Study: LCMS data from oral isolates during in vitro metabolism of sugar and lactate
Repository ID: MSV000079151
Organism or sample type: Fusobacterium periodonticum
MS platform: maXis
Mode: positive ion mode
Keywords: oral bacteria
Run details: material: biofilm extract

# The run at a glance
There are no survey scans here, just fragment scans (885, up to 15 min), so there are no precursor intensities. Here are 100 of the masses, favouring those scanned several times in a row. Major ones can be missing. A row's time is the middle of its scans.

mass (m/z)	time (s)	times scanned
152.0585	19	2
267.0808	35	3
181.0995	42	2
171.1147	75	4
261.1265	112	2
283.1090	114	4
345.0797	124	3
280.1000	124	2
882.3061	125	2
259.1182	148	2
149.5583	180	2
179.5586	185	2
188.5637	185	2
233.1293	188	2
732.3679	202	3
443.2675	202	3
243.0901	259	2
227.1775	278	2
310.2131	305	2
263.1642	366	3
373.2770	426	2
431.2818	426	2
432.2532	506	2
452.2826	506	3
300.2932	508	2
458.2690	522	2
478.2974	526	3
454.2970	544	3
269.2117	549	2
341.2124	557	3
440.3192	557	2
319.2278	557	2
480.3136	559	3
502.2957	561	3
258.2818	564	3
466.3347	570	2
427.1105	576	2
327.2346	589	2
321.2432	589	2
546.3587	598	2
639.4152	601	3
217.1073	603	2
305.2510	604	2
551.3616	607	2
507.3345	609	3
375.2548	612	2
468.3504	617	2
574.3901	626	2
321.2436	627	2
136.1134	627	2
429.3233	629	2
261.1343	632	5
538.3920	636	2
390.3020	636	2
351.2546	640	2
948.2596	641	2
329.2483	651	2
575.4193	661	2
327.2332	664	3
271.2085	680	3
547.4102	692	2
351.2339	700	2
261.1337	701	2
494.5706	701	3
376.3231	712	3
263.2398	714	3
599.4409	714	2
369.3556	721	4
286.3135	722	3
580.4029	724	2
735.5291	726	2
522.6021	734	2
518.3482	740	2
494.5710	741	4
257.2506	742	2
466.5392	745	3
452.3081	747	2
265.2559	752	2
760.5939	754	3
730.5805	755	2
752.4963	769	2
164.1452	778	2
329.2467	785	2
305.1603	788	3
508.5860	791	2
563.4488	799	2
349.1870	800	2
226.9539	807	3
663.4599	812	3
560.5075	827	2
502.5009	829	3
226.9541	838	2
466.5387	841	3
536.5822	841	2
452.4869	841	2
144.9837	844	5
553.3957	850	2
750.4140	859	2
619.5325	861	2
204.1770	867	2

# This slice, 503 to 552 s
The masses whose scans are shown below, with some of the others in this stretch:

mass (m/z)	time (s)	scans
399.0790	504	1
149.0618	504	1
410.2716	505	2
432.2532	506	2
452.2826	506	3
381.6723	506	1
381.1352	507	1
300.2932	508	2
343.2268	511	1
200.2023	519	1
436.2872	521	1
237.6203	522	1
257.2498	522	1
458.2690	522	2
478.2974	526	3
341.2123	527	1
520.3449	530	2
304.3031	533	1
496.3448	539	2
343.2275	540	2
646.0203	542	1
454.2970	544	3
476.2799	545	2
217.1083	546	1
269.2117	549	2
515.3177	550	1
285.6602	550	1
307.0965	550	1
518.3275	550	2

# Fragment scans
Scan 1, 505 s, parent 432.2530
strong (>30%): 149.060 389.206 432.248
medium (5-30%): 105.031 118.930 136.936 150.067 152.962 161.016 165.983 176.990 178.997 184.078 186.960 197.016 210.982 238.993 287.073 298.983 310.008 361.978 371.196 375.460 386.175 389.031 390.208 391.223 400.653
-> Ion formula C19H40NNaO6P+; adduct and structure open. This ion alone may not settle the call.

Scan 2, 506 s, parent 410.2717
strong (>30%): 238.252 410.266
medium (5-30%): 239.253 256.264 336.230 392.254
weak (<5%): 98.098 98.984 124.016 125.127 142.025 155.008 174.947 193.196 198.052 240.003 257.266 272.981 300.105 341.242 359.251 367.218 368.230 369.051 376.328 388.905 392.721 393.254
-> Likely the lipid LPE O-14:1 (C19H40NO6P, [M+H]+). A better scan would help confirm this.
Peak formulas, by exact mass:
- m/z 410.266 C19H41NO6P+ precursor
- m/z 392.254 C19H39NO5P+ (H2O lost)
- m/z 336.230 C16H35NO4P+ (C3H6O2 lost)
- m/z 256.264 C16H34NO+
- m/z 238.252 C16H32N+
- m/z 198.052 C5H13NO5P+
- m/z 155.008 C3H8O5P+
- m/z 142.025 C2H9NO4P+
- m/z 124.016 C2H7NO3P+
- m/z 98.984 H4O4P+

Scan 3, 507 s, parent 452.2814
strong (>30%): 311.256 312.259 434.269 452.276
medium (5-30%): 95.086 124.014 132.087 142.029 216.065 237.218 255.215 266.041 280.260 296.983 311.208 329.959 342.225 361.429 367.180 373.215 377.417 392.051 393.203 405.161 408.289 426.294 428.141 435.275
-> Fragments are those of a lysophosphatidylethanolamine. Mass fits LPE 16:1, C21H42NO7P, as [M+H]+.
Peak formulas, by exact mass:
- m/z 452.276 C21H43NO7P+ precursor
- m/z 434.269 C21H41NO6P+ (H2O lost)
- m/z 408.289 C20H43NO5P+ (CO2 lost)
- m/z 393.203 C18H34O7P+ (C3H9N lost)
- m/z 373.215 C19H34O5P+
- m/z 311.256 C19H35O3+
- m/z 280.260 C18H34NO+
- m/z 124.014 C2H7NO3P+
- m/z 95.086 C7H11+

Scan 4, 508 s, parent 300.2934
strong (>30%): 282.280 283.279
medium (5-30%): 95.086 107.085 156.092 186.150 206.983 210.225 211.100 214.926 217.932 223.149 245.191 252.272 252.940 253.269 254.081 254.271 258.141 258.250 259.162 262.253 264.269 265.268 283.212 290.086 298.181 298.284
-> Ion formula C18H38NO2+; adduct and structure open.
Peak formulas, by exact mass:
- m/z 282.280 C18H36NO+ (H2O lost)
- m/z 264.269 C18H34N+ (2 H2O lost)
- m/z 186.150 C10H20NO2+
- m/z 107.085 C8H11+
- m/z 95.086 C7H11+

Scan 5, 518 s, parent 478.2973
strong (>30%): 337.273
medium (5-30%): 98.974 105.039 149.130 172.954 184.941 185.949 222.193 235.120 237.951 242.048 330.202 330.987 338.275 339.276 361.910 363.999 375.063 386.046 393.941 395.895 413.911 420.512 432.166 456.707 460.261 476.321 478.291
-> lysophosphatidylethanolamine; LPE 18:2; C23H44NO7P; [M+H]+.
Peak formulas, by exact mass:
- m/z 478.291 C23H45NO7P+ precursor
- m/z 337.273 C21H37O3+

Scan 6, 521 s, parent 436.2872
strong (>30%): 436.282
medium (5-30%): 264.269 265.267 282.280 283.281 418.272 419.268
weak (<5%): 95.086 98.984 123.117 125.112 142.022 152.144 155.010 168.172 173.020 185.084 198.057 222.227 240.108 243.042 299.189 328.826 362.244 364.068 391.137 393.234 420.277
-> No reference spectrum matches. No formula scored well. Mass differences fit H2O to 418.272. Low-mass fragments fit 152.144 C10H18N+, 95.086 C7H11+.

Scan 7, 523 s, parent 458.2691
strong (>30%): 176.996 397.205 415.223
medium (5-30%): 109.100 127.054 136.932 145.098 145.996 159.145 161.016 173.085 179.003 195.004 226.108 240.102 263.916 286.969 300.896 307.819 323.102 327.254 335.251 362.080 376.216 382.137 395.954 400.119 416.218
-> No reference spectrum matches. Ranked ion formulas (unconfirmed): C23H41NO6P+, score 0.18. Mass differences fit C3H6 to 416.218.

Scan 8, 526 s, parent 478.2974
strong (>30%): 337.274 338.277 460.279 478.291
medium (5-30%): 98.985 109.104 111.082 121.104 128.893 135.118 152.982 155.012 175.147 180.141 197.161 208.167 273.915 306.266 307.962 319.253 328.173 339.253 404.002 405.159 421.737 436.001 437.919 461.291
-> Fragments are those of a lysophosphatidylethanolamine. Mass fits LPE 18:2, C23H44NO7P, as [M+H]+. Double-bond position and branching are not determined.
Peak formulas, by exact mass:
- m/z 478.291 C23H45NO7P+ precursor
- m/z 460.279 C23H43NO6P+ (H2O lost)
- m/z 339.253 C20H35O4+
- m/z 337.274 C21H37O3+
- m/z 306.266 C16H36NO4+
- m/z 208.167 C13H22NO+
- m/z 175.147 C13H19+
- m/z 135.118 C10H15+
- m/z 111.082 C7H11O+
- m/z 98.985 H4O4P+

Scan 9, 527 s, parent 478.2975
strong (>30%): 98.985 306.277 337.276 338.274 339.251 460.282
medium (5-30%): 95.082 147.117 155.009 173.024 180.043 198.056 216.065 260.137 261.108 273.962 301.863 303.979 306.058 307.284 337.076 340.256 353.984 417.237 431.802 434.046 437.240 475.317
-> Fragments are those of a lysophosphatidylethanolamine. Mass fits LPE 18:2, C23H44NO7P, as [M+H]+.
Peak formulas, by exact mass:
- m/z 460.282 C23H43NO6P+ (H2O lost)
- m/z 417.237 C21H38O6P+ (C2H7NO lost)
- m/z 339.251 C20H35O4+
- m/z 337.276 C21H37O3+
- m/z 306.277 C20H36NO+
- m/z 261.108 C8H22O7P+
- m/z 260.137 C12H23NO3P+
- m/z 198.056 C12H8NO2+
- m/z 155.009 C3H8O5P+
- m/z 147.117 C11H15+
- m/z 98.985 H4O4P+

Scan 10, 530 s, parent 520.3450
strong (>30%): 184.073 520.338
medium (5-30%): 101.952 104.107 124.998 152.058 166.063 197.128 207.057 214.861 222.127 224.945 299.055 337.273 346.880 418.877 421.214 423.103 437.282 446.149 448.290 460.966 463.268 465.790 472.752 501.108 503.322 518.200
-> Ion formula C26H51NO7P+; adduct and structure open. A better scan would help confirm this.

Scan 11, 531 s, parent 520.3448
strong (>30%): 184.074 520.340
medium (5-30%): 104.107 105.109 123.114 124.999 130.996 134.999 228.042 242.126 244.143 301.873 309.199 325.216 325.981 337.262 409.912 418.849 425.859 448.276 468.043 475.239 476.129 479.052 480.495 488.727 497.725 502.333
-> lysophosphatidylcholine; LPC 18:2; C26H50NO7P; [M+H]+.
Peak formulas, by exact mass:
- m/z 520.340 C26H51NO7P+ precursor
- m/z 502.333 C26H49NO6P+ (H2O lost)
- m/z 448.276 C22H43NO6P+ (C4H8O lost)
- m/z 124.999 C2H6O4P+
- m/z 104.107 C5H14NO+

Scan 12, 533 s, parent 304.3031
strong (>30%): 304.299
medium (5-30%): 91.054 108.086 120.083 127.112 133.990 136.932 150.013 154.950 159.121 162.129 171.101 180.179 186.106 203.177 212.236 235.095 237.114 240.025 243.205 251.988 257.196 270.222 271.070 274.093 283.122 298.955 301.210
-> Ion formula probably C21H38N+. A better scan would help confirm this. Some main peaks are unassigned, so the spectrum may be mixed.

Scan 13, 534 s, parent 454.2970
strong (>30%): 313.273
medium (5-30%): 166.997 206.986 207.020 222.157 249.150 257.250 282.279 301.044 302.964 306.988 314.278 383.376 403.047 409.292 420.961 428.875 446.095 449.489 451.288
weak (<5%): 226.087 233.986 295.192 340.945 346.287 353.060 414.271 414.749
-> Level 3: LPE 16:0 | C21H44NO7P | [M+H]+.
Peak formulas, by exact mass:
- m/z 313.273 C19H37O3+
- m/z 282.279 C18H36NO+
- m/z 249.150 C15H21O3+

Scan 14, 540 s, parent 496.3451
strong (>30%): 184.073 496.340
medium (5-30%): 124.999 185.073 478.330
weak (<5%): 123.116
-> Ion formula C24H51NO7P+; adduct and structure open. Likely class: Glycerophospholipids.
Peak formulas, by exact mass:
- m/z 496.340 C24H51NO7P+ precursor
- m/z 478.330 C24H49NO6P+ (H2O lost)
- m/z 124.999 C2H6O4P+

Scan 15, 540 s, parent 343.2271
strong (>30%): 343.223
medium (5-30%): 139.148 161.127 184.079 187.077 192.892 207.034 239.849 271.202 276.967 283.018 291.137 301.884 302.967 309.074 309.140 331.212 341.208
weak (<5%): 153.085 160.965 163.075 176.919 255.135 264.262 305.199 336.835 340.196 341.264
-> Ion formula probably C20H32NaO3+. This ion alone may not settle the call.

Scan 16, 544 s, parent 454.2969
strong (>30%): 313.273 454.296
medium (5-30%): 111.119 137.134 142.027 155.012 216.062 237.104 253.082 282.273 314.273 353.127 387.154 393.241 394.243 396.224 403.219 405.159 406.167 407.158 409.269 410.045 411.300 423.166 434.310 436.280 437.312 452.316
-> lysophosphatidylethanolamine; LPE 16:0; C21H44NO7P; [M+H]+.
Peak formulas, by exact mass:
- m/z 454.296 C21H45NO7P+ precursor
- m/z 436.280 C21H43NO6P+ (H2O lost)
- m/z 409.269 C20H42O6P+ (CH3NO lost)
- m/z 393.241 C19H38O6P+ (C2H7NO lost)
- m/z 313.273 C19H37O3+
- m/z 253.082 C9H18O6P+
- m/z 216.062 C5H15NO6P+

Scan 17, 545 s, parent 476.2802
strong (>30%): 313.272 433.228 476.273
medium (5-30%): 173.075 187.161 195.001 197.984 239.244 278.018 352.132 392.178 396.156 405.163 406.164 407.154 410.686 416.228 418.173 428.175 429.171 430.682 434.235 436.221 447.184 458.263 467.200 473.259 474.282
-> Comes out with scan 13, and the two masses fit one molecule, C21H44NO7P, as [M+H]+ there and [M+Na]+ here. A weak lead: LPE 16:0, C21H44NO7P, [M+Na]+. A better scan would help confirm this.
Peak formulas, by exact mass:
- m/z 476.273 C21H44NNaO7P+ precursor
- m/z 458.263 C21H42NNaO6P+ (H2O lost)
- m/z 433.228 C19H39NaO7P+ (C2H5N lost)
- m/z 392.178 C15H32NNaO7P+ (C6H12 lost)
- m/z 313.272 C19H37O3+
- m/z 195.001 C3H9NaO6P+

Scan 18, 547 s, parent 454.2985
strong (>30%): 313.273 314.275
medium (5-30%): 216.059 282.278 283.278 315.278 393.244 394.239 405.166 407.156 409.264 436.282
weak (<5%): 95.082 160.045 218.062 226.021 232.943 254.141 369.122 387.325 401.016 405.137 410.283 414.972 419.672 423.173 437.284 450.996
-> A weak lead: LPE 16:0, C21H44NO7P, [M+H]+.
Peak formulas, by exact mass:
- m/z 436.282 C21H43NO6P+ (H2O lost)
- m/z 394.239 C18H37NO6P+ (C3H8O lost)
- m/z 393.244 C19H38O6P+ (C2H7NO lost)
- m/z 313.273 C19H37O3+
- m/z 282.278 C18H36NO+

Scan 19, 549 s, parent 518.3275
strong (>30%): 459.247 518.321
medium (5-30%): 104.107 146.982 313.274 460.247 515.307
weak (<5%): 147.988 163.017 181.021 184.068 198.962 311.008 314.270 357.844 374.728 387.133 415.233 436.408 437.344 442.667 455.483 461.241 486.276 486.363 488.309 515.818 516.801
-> A weak lead: LPC 18:3, C26H48NO7P, [M+H]+.
Peak formulas, by exact mass:
- m/z 518.321 C26H49NO7P+ precursor
- m/z 488.309 C25H47NO6P+ (CH2O lost)
- m/z 460.247 C22H39NO7P+ (C4H10 lost)
- m/z 459.247 C23H40O7P+ (C3H9N lost)
- m/z 314.270 C18H36NO3+
- m/z 313.274 C19H37O3+
- m/z 146.982 C4H4O4P+
- m/z 104.107 C5H14NO+

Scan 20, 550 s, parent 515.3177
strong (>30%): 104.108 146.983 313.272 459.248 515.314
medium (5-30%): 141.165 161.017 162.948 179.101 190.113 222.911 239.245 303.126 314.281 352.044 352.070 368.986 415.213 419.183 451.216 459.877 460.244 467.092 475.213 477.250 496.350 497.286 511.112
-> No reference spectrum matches. No formula scored well. Mass differences fit C4H8 to 459.248. Low-mass fragments fit 141.165 C10H21+, 104.108 C5H14NO+.

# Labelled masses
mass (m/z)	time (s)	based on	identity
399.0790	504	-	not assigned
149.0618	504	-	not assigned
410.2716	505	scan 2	likely LPE O-14:1, C19H40NO6P [M+H]+
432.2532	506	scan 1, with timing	probably [M+Na]+ of the molecule that gives 410.2716 (likely LPE O-14:1)
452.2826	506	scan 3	LPE 16:1, C21H42NO7P [M+H]+
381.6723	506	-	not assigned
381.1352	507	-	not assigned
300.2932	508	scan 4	C18H38NO2+
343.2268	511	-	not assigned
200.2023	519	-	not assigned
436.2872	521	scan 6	not assigned
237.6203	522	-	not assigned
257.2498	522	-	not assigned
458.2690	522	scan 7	not assigned
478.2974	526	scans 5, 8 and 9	LPE 18:2, C23H44NO7P [M+H]+
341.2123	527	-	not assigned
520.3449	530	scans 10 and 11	LPC 18:2, C26H50NO7P [M+H]+
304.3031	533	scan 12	tentatively C21H38N+ (the spectrum may be mixed)
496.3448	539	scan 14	C24H51NO7P+
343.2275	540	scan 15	tentatively C20H32NaO3+
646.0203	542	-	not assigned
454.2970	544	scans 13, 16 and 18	LPE 16:0, C21H44NO7P [M+H]+
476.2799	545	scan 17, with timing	probably [M+Na]+ of the molecule that gives 454.2970 (LPE 16:0)
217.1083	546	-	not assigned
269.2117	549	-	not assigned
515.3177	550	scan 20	not assigned
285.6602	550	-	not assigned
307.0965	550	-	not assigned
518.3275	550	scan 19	tentatively LPC 18:3, C26H48NO7P [M+H]+

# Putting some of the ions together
- At 505 s, 2 masses probably come from one molecule, likely LPE O-14:1 (C19H40NO6P): 410.2716 [M+H]+ and 432.2532 [M+Na]+.
- At 544 s, 2 masses probably come from one molecule, LPE 16:0 (C21H44NO7P): 454.2970 [M+H]+ and 476.2799 [M+Na]+.